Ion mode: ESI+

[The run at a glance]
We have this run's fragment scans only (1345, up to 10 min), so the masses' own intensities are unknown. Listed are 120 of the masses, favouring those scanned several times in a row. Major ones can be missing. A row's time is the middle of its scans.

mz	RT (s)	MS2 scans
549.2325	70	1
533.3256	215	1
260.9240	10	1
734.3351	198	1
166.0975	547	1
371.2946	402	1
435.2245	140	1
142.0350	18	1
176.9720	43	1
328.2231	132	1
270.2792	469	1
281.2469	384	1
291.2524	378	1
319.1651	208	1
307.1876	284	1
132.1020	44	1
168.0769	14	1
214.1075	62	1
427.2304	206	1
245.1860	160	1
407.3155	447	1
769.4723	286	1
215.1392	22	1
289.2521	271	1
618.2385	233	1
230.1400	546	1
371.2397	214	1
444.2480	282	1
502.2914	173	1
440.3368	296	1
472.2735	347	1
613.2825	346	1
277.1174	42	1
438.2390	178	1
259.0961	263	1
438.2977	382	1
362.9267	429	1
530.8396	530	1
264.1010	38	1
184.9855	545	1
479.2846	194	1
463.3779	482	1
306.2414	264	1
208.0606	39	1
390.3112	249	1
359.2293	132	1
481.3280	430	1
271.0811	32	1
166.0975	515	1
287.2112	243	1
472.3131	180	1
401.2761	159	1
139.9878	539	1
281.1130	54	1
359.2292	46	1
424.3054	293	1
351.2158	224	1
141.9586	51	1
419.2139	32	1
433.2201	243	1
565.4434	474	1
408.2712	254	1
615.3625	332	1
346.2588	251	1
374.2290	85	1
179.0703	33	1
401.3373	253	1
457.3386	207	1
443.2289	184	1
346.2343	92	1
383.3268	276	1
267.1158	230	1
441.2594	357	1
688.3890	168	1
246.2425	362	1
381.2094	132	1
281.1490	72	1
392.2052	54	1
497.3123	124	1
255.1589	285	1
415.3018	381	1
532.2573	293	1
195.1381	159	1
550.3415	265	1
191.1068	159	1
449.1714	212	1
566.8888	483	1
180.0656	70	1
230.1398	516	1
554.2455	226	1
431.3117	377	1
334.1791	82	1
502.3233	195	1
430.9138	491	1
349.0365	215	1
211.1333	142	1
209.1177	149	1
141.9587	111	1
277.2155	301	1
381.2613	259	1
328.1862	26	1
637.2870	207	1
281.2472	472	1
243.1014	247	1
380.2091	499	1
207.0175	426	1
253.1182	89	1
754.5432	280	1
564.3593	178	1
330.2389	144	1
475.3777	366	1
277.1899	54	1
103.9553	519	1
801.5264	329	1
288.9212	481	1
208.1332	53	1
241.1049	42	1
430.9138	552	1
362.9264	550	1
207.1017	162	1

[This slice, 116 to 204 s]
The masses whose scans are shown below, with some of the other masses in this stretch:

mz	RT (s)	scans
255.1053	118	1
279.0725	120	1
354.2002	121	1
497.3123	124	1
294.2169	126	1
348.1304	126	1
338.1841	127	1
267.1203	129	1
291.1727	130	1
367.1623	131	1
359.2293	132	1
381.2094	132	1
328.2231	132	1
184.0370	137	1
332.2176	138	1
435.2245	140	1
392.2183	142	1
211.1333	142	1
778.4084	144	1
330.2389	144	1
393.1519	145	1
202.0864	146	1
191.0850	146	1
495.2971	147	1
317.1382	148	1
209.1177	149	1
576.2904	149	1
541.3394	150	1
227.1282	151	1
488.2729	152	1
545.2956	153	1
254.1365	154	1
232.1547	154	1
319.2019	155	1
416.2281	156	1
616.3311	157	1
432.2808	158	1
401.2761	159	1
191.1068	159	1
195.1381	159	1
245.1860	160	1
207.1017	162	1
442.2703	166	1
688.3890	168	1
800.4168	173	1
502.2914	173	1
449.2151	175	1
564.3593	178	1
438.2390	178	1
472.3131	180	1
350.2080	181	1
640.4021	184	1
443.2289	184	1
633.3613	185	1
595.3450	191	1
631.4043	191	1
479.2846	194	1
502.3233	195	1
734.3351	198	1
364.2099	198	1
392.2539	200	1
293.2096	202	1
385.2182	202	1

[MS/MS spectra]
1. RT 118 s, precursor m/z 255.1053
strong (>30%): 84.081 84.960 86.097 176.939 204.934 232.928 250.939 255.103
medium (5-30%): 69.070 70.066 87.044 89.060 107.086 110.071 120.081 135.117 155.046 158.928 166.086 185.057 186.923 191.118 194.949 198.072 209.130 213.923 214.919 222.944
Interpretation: Low-mass fragments fit 135.117 C10H15+, 107.086 C8H11+, 89.060 C4H9O2+, 87.044 C4H7O2+, 70.066 C4H8N+, 69.070 C5H9+. Formula: undetermined. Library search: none.

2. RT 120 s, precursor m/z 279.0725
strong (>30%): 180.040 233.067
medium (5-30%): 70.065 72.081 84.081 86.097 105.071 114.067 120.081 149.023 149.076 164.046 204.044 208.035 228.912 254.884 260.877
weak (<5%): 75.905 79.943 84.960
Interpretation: Likely formula C11H10N4O5 ([M+H]+, ion C11H11N4O5+). Class: Carboxylic acids and derivatives.
Assigned peaks: 233.067 C10H9N4O3+ loss of CH2O2; 208.035 C8H6N3O4+ loss of C3H5NO; 180.040 C7H6N3O3+ loss of C4H5NO2; 164.046 C7H6N3O2+; 149.023 C8H5O3+; 120.081 C8H10N+; 105.071 C8H9+
Ranked candidates for C11H10N4O5 [M+H]+: CC(NC(=O)c1ccc2c(=O)[nH]c(=O)[nH]c2n1)C(=O)O (in silico) 0.13; not listed 0.87

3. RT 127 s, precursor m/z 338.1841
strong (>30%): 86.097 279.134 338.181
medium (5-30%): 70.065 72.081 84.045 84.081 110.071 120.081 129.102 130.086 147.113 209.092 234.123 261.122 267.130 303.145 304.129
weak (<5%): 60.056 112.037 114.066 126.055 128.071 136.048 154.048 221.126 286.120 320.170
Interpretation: Low-mass fragments fit 130.086 C6H12NO2+, 129.102 C6H13N2O+, 128.071 C6H10NO2+, 120.081 C8H10N+, 110.071 C5H8N3+, 86.097 C5H12N+, 84.081 C5H10N+, 84.045 C4H6NO+, 72.081 C4H10N+, 70.065 C4H8N+. Often a marker: 120.081 (phenylalanine immonium), 86.097 (leucine or isoleucine immonium), 84.081 (lysine or pipecolate immonium); isomers are possible. Formula: undetermined. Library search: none.

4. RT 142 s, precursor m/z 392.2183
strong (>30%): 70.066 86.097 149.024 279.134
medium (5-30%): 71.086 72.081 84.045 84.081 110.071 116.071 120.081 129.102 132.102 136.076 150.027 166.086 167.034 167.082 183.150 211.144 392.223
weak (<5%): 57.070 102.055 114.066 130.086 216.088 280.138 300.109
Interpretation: Likely formula C20H29N3O5 ([M+H]+, ion C20H30N3O5+).
Assigned peaks: 279.134 C14H19N2O4+; 211.144 C11H19N2O2+; 183.150 C10H19N2O+; 167.082 C8H11N2O2+; 167.034 C8H7O4+; 166.086 C9H12NO2+; 149.024 C8H5O3+; 136.076 C8H10NO+; 132.102 C6H14NO2+; 130.086 C6H12NO2+; 129.102 C6H13N2O+; 120.081 C8H10N+; 116.071 C5H10NO2+; 110.071 C5H8N3+; 102.055 C4H8NO2+; 86.097 C5H12N+; 84.081 C5H10N+; 84.045 C4H6NO+; 72.081 C4H10N+; 71.086 C5H11+; 70.066 C4H8N+
Ranked candidates for C20H29N3O5 [M+H]+: Leu-Pro-Tyr, CC(C)CC(N)C(=O)N1CCCC1C(=O)NC(Cc1ccc(O)cc1)C(=O)O 0.06; Ile-Pro-Tyr, CCC(C)C(N)C(=O)N1CCCC1C(=O)NC(Cc1ccc(O)cc1)C(=O)O 0.03; Leu-Tyr-Pro, CC(C)CC(N)C(=O)NC(Cc1ccc(O)cc1)C(=O)N1CCCC1C(=O)O 0.03; not listed 0.88

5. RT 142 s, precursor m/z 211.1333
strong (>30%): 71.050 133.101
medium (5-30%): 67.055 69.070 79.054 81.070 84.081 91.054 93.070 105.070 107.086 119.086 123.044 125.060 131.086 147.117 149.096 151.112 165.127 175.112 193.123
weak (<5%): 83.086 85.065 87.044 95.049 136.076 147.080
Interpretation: The ion is C12H19O3+.
Assigned peaks: 193.123 C12H17O2+ loss of H2O; 175.112 C12H15O+ loss of 2 H2O; 165.127 C11H17O+ loss of CH2O2; 151.112 C10H15O+ loss of C2H4O2; 149.096 C10H13O+ loss of C2H6O2; 147.117 C11H15+ loss of CH2O2 + H2O; 133.101 C10H13+ loss of C2H6O3; 131.086 C10H11+; 125.060 C7H9O2+ loss of C5H10O; 123.044 C7H7O2+ loss of C5H12O; 119.086 C9H11+ loss of C3H8O3; 107.086 C8H11+; 105.070 C8H9+; 93.070 C7H9+; 91.054 C7H7+; 81.070 C6H9+; 79.054 C6H7+; 71.050 C4H7O+; 69.070 C5H9+; 67.055 C5H7+

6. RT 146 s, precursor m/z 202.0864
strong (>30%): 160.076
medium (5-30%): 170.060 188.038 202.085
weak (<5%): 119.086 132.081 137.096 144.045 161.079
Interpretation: Best ion formula, uncertain: C12H12NO2+.
Assigned peaks: 202.085 precursor; 170.060 C11H8NO+ loss of CH4O; 160.076 C10H10NO+ loss of C2H2O; 132.081 C9H10N+ loss of C3H2O2; 119.086 C9H11+ loss of C3HNO2

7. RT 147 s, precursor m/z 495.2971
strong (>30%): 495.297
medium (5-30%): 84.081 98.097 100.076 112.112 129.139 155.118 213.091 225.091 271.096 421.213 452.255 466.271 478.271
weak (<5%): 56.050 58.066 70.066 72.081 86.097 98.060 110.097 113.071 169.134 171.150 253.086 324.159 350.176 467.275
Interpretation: Likely formula C28H38N4O4 ([M+H]+, ion C28H39N4O4+). Class: Macrolactams.
Assigned peaks: 495.297 precursor; 478.271 C28H36N3O4+ loss of NH3; 466.271 C27H36N3O4+ loss of CH3N; 452.255 C26H34N3O4+ loss of C2H5N; 421.213 C25H29N2O4+ loss of C3H10N2; 350.176 C22H24NO3+; 324.159 C20H22NO3+; 271.096 C16H15O4+; 253.086 C16H13O3+; 225.091 C15H13O2+; 213.091 C14H13O2+; 171.150 C9H19N2O+; 169.134 C9H17N2O+; 155.118 C8H15N2O+; 129.139 C7H17N2+; 113.071 C5H9N2O+; 112.112 C7H14N+; 110.097 C7H12N+; 100.076 C5H10NO+; 98.097 C6H12N+; 98.060 C5H8NO+; 86.097 C5H12N+; 84.081 C5H10N+; 72.081 C4H10N+; 70.066 C4H8N+; 58.066 C3H8N+; 56.050 C3H6N+
Ranked candidates for C28H38N4O4 [M+H]+: O=C1CC2NCCCNCCCCN(CCCN1)C(=O)CCc1ccc(O)c(c1)Oc1ccc2cc1 (in silico) 0.18; not listed 0.82

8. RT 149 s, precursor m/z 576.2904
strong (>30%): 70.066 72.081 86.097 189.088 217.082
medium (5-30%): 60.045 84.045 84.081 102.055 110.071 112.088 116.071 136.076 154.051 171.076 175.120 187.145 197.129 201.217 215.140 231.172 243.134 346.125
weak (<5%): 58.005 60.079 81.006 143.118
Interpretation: Likely formula C24H41N5O11 ([M+H]+, ion C24H42N5O11+). Class: Carboxylic acids and derivatives.
Assigned peaks: 346.125 C13H20N3O8+; 243.134 C11H19N2O4+; 217.082 C8H13N2O5+; 215.140 C10H19N2O3+; 197.129 C10H17N2O2+; 189.088 C7H13N2O4+; 187.145 C9H19N2O2+; 175.120 C6H15N4O2+; 171.076 C7H11N2O3+; 154.051 C7H8NO3+; 143.118 C7H15N2O+; 136.076 C8H10NO+; 116.071 C5H10NO2+; 112.088 C5H10N3+; 110.071 C5H8N3+; 102.055 C4H8NO2+; 86.097 C5H12N+; 84.081 C5H10N+; 84.045 C4H6NO+; 72.081 C4H10N+; 70.066 C4H8N+; 60.045 C2H6NO+

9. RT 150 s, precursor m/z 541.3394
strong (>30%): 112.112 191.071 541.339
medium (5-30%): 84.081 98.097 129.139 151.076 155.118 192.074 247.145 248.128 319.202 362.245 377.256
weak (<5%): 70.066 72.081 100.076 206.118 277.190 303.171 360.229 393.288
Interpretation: Likely formula C30H44N4O5 ([M+H]+, ion C30H45N4O5+).
Assigned peaks: 541.339 precursor; 377.256 C20H33N4O3+; 362.245 C20H32N3O3+; 319.202 C18H27N2O3+; 303.171 C17H23N2O3+; 277.190 C16H25N2O2+; 248.128 C14H18NO3+; 247.145 C14H19N2O2+; 206.118 C12H16NO2+; 191.071 C11H11O3+; 155.118 C8H15N2O+; 151.076 C9H11O2+; 129.139 C7H17N2+; 112.112 C7H14N+; 98.097 C6H12N+; 84.081 C5H10N+

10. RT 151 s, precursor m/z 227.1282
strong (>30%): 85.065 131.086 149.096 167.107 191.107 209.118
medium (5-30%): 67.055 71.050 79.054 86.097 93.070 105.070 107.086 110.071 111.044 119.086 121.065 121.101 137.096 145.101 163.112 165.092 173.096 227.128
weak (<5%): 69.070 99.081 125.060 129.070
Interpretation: Tentative: 12-hydroxyjasmonic acid (C12H18O4, [M+H]+), O=C(O)CC1CCC(=O)C1CC=CCCO, or a close isomer. Belongs to Fatty Acyls.
Assigned peaks: 227.128 precursor; 209.118 C12H17O3+ loss of H2O; 191.107 C12H15O2+ loss of 2 H2O; 173.096 C12H13O+ loss of 3 H2O; 167.107 C10H15O2+ loss of C2H4O2; 165.092 C10H13O2+ loss of C2H6O2; 163.112 C11H15O+ loss of CH2O2 + H2O; 149.096 C10H13O+ loss of C2H6O3; 145.101 C11H13+; 137.096 C9H13O+ loss of C3H6O3; 131.086 C10H11+; 125.060 C7H9O2+; 119.086 C9H11+; 111.044 C6H7O2+; 105.070 C8H9+; 93.070 C7H9+; 85.065 C5H9O+; 79.054 C6H7+; 71.050 C4H7O+; 67.055 C5H7+

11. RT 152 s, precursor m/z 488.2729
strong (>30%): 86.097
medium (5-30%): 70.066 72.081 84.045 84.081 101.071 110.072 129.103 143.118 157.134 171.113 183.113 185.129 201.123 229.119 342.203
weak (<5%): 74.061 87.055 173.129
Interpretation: Likely formula C21H37N5O8 ([M+H]+, ion C21H38N5O8+). Class: Polypeptides.
Assigned peaks: 342.203 C16H28N3O5+; 229.119 C10H17N2O4+; 201.123 C9H17N2O3+; 185.129 C9H17N2O2+; 183.113 C9H15N2O2+; 173.129 C8H17N2O2+; 171.113 C8H15N2O2+; 157.134 C8H17N2O+; 143.118 C7H15N2O+; 129.103 C6H13N2O+; 110.072 C5H8N3+; 101.071 C4H9N2O+; 87.055 C3H7N2O+; 86.097 C5H12N+; 84.081 C5H10N+; 84.045 C4H6NO+; 72.081 C4H10N+; 70.066 C4H8N+

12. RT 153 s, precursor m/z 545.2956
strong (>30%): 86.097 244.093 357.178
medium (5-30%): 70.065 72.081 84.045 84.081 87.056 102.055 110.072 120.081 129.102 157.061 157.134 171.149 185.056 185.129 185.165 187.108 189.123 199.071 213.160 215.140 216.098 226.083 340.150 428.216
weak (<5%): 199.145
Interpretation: Likely formula C23H40N6O9 ([M+H]+, ion C23H41N6O9+). Class: Carboxylic acids and derivatives.
Assigned peaks: 357.178 C15H25N4O6+; 340.150 C15H22N3O6+; 244.093 C9H14N3O5+; 226.083 C9H12N3O4+; 216.098 C8H14N3O4+; 215.140 C10H19N2O3+; 213.160 C11H21N2O2+; 199.145 C10H19N2O2+; 199.071 C8H11N2O4+; 189.123 C8H17N2O3+; 187.108 C8H15N2O3+; 185.165 C10H21N2O+; 185.129 C9H17N2O2+; 185.056 C7H9N2O4+; 171.149 C9H19N2O+; 157.134 C8H17N2O+; 157.061 C6H9N2O3+; 129.102 C6H13N2O+; 120.081 C8H10N+; 110.072 C5H8N3+; 102.055 C4H8NO2+; 87.056 C3H7N2O+; 86.097 C5H12N+; 84.081 C5H10N+; 84.045 C4H6NO+; 72.081 C4H10N+; 70.065 C4H8N+

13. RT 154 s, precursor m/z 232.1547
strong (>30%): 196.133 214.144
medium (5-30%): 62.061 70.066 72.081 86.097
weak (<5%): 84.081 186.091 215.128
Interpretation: The ion is C11H22NO4+.
Assigned peaks: 214.144 C11H20NO3+ loss of H2O; 196.133 C11H18NO2+ loss of 2 H2O; 86.097 C5H12N+; 72.081 C4H10N+; 70.066 C4H8N+; 62.061 C2H8NO+

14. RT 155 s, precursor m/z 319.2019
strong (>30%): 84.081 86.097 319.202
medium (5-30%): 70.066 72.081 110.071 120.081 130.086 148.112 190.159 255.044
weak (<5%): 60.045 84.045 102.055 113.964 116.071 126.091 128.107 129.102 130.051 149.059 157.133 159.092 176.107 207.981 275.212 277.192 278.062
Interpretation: Level 4: C18H26N2O3 | [M+H]+.
Assigned peaks: 319.202 precursor; 277.192 C16H25N2O2+ loss of C2H2O; 275.212 C17H27N2O+ loss of CO2; 190.159 C13H20N+; 176.107 C11H14NO+; 159.092 C10H11N2+; 157.133 C8H17N2O+; 149.059 C9H9O2+; 148.112 C10H14N+; 130.086 C6H12NO2+; 130.051 C5H8NO3+; 129.102 C6H13N2O+; 128.107 C7H14NO+; 126.091 C7H12NO+; 120.081 C8H10N+; 116.071 C5H10NO2+; 102.055 C4H8NO2+; 86.097 C5H12N+; 84.081 C5H10N+; 84.045 C4H6NO+; 72.081 C4H10N+; 70.066 C4H8N+; 60.045 C2H6NO+

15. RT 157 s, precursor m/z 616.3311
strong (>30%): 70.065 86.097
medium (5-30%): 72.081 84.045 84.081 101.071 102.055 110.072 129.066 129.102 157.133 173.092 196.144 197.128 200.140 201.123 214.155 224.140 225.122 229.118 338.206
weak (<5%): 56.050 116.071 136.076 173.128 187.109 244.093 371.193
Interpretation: Likely formula C26H45N7O10 ([M+H]+, ion C26H46N7O10+).
Assigned peaks: 229.118 C10H17N2O4+; 224.140 C11H18N3O2+; 214.155 C10H20N3O2+; 201.123 C9H17N2O3+; 200.140 C9H18N3O2+; 197.128 C10H17N2O2+; 196.144 C10H18N3O+; 187.109 C8H15N2O3+; 173.128 C8H17N2O2+; 173.092 C7H13N2O3+; 157.133 C8H17N2O+; 136.076 C8H10NO+; 129.102 C6H13N2O+; 129.066 C5H9N2O2+; 116.071 C5H10NO2+; 110.072 C5H8N3+; 102.055 C4H8NO2+; 101.071 C4H9N2O+; 86.097 C5H12N+; 84.081 C5H10N+; 84.045 C4H6NO+; 72.081 C4H10N+; 70.065 C4H8N+; 56.050 C3H6N+

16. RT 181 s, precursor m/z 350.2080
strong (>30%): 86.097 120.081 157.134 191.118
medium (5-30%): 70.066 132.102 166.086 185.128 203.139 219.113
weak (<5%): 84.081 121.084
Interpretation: Likely formula C18H27N3O4 ([M+H]+, ion C18H28N3O4+).
Assigned peaks: 219.113 C12H15N2O2+; 203.139 C9H19N2O3+; 191.118 C11H15N2O+; 185.128 C9H17N2O2+; 166.086 C9H12NO2+; 157.134 C8H17N2O+; 132.102 C6H14NO2+; 120.081 C8H10N+; 86.097 C5H12N+; 70.066 C4H8N+
Ranked candidates for C18H27N3O4 [M+H]+: Ala-Phe-Leu, CC(C)CC(NC(=O)C(Cc1ccccc1)NC(=O)C(C)N)C(=O)O 0.16; Ala-Phe-Ile, CCC(C)C(NC(=O)C(Cc1ccccc1)NC(=O)C(C)N)C(=O)O 0.12; not listed 0.72

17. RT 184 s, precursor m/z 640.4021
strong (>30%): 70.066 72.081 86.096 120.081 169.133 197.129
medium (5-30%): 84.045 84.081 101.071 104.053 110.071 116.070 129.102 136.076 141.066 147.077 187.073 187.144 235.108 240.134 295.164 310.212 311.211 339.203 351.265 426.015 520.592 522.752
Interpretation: Low-mass fragments fit 129.102 C6H13N2O+, 120.081 C8H10N+, 116.070 C5H10NO2+, 101.071 C4H9N2O+, 86.096 C5H12N+, 84.081 C5H10N+, 84.045 C4H6NO+, 72.081 C4H10N+, 70.066 C4H8N+. Often a marker: 120.081 (phenylalanine immonium), 86.096 (leucine or isoleucine immonium), 70.066 (proline immonium); isomers are possible. Formula: undetermined. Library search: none.

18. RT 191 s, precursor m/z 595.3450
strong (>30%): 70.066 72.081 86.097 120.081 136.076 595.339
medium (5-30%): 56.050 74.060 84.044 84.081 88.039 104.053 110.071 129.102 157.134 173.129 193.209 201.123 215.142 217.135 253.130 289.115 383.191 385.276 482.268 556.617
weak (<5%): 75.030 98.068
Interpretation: Low-mass fragments fit 157.134 C8H17N2O+, 120.081 C8H10N+, 88.039 C3H6NO2+, 86.097 C5H12N+, 84.081 C5H10N+, 84.044 C4H6NO+, 74.060 C3H8NO+, 72.081 C4H10N+, 70.066 C4H8N+, 56.050 C3H6N+. Often a marker: 120.081 (phenylalanine immonium), 86.097 (leucine or isoleucine immonium), 84.081 (lysine or pipecolate immonium); isomers are possible. Formula: undetermined. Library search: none.

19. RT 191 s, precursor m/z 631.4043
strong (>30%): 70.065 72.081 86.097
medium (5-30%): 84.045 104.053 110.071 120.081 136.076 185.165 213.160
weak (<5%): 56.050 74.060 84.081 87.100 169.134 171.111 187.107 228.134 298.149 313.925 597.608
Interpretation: Likely formula C29H54N6O9 ([M+H]+, ion C29H55N6O9+).
Assigned peaks: 213.160 C11H21N2O2+; 187.107 C8H15N2O3+; 185.165 C10H21N2O+; 136.076 C8H10NO+; 120.081 C8H10N+; 110.071 C5H8N3+; 86.097 C5H12N+; 84.081 C5H10N+; 84.045 C4H6NO+; 74.060 C3H8NO+; 72.081 C4H10N+; 70.065 C4H8N+

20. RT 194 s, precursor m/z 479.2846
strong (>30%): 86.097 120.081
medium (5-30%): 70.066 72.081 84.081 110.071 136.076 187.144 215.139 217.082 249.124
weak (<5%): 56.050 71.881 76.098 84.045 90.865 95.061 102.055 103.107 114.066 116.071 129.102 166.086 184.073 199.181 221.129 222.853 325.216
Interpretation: Likely formula C24H38N4O6 ([M+H]+, ion C24H39N4O6+).
Assigned peaks: 325.216 C22H29O2+; 249.124 C13H17N2O3+; 217.082 C8H13N2O5+; 215.139 C10H19N2O3+; 199.181 C11H23N2O+; 187.144 C9H19N2O2+; 166.086 C9H12NO2+; 136.076 C8H10NO+; 120.081 C8H10N+; 116.071 C5H10NO2+; 110.071 C5H8N3+; 102.055 C4H8NO2+; 86.097 C5H12N+; 84.081 C5H10N+; 84.045 C4H6NO+; 72.081 C4H10N+; 70.066 C4H8N+

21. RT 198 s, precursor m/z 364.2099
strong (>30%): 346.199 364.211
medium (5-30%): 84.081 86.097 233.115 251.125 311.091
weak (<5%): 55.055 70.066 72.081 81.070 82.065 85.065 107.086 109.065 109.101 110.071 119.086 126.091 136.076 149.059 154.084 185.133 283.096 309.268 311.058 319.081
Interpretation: Likely formula C18H31NO5 ([M+Na]+, ion C18H31NNaO5+).
Assigned peaks: 364.211 precursor; 346.199 C18H29NNaO4+ loss of H2O; 251.125 C12H20NaO4+; 233.115 C12H18NaO3+; 185.133 C14H17+; 154.084 C6H13NNaO2+; 149.059 C9H9O2+; 136.076 C8H10NO+; 126.091 C7H12NO+; 119.086 C9H11+; 109.101 C8H13+; 107.086 C8H11+; 86.097 C5H12N+; 85.065 C5H9O+; 84.081 C5H10N+; 82.065 C5H8N+; 81.070 C6H9+; 72.081 C4H10N+; 70.066 C4H8N+

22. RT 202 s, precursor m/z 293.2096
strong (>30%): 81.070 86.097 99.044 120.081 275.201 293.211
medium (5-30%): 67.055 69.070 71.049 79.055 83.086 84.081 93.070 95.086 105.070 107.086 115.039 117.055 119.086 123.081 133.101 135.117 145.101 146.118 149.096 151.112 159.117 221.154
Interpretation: Losses from the precursor: H2O to 275.201. Low-mass fragments fit 159.117 C12H15+, 151.112 C10H15O+, 149.096 C10H13O+, 145.101 C11H13+, 135.117 C10H15+, 133.101 C10H13+, 123.081 C8H11O+, 119.086 C9H11+, 117.055 C5H9O3+, 115.039 C5H7O3+, 107.086 C8H11+, 105.070 C8H9+, 99.044 C5H7O2+, 95.086 C7H11+, 93.070 C7H9+, 86.097 C5H12N+, 84.081 C5H10N+, 83.086 C6H11+, 81.070 C6H9+, 79.055 C6H7+, 71.049 C4H7O+, 69.070 C5H9+, 67.055 C5H7+. Often a marker: 86.097 (leucine or isoleucine immonium); isomers are possible. Formula: undetermined. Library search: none.

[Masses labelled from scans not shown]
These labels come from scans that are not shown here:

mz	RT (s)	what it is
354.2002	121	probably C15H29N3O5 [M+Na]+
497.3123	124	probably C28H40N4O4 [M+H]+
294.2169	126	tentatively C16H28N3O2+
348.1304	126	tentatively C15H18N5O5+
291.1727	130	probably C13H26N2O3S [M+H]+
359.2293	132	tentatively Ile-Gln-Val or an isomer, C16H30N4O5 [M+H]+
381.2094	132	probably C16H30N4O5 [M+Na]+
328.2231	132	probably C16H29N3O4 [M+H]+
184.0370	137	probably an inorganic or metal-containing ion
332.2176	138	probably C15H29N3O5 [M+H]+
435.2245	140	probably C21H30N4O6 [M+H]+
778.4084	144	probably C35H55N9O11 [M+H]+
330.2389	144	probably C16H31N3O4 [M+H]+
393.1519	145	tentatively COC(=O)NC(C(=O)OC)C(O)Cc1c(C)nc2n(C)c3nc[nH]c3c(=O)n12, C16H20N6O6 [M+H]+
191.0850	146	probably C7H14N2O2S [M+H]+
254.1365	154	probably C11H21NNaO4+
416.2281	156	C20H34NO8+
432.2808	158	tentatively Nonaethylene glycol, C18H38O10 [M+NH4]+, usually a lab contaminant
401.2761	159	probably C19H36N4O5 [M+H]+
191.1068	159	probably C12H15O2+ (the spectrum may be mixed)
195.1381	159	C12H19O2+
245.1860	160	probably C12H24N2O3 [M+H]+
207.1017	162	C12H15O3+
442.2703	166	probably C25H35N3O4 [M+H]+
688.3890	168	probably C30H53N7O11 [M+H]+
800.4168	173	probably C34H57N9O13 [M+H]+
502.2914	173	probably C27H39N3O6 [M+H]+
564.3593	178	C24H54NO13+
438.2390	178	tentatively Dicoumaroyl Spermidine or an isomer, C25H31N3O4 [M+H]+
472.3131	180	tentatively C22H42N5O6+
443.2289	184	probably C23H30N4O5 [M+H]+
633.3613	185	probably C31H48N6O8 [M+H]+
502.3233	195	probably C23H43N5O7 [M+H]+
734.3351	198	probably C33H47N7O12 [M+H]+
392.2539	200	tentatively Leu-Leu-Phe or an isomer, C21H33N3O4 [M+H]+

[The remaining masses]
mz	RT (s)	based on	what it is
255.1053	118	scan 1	not assigned
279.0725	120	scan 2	probably C11H10N4O5 [M+H]+
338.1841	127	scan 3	not assigned
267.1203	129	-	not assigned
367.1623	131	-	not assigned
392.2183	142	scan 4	probably C20H29N3O5 [M+H]+
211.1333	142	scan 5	C12H19O3+
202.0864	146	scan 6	tentatively C12H12NO2+
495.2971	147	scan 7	probably C28H38N4O4 [M+H]+
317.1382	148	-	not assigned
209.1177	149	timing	probably [M+H-H2O]+ of the molecule that gives 227.1282 (tentatively 12-hydroxyjasmonic acid or an isomer)
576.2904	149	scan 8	probably C24H41N5O11 [M+H]+
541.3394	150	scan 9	probably C30H44N4O5 [M+H]+
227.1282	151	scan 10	tentatively 12-hydroxyjasmonic acid or an isomer, C12H18O4 [M+H]+
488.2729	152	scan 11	probably C21H37N5O8 [M+H]+
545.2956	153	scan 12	probably C23H40N6O9 [M+H]+
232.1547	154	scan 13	C11H22NO4+
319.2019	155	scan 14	probably C18H26N2O3 [M+H]+
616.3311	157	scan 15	probably C26H45N7O10 [M+H]+
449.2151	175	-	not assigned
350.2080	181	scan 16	probably C18H27N3O4 [M+H]+
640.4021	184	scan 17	not assigned
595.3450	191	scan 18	not assigned
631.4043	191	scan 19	probably C29H54N6O9 [M+H]+
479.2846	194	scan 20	probably C24H38N4O6 [M+H]+
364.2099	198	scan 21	probably C18H31NO5 [M+Na]+
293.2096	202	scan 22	not assigned
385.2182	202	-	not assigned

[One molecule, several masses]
- At 151 s, 2 masses probably come from one molecule, tentatively 12-hydroxyjasmonic acid or an isomer (C12H18O4): 227.1282 [M+H]+ and 209.1177 [M+H-H2O]+.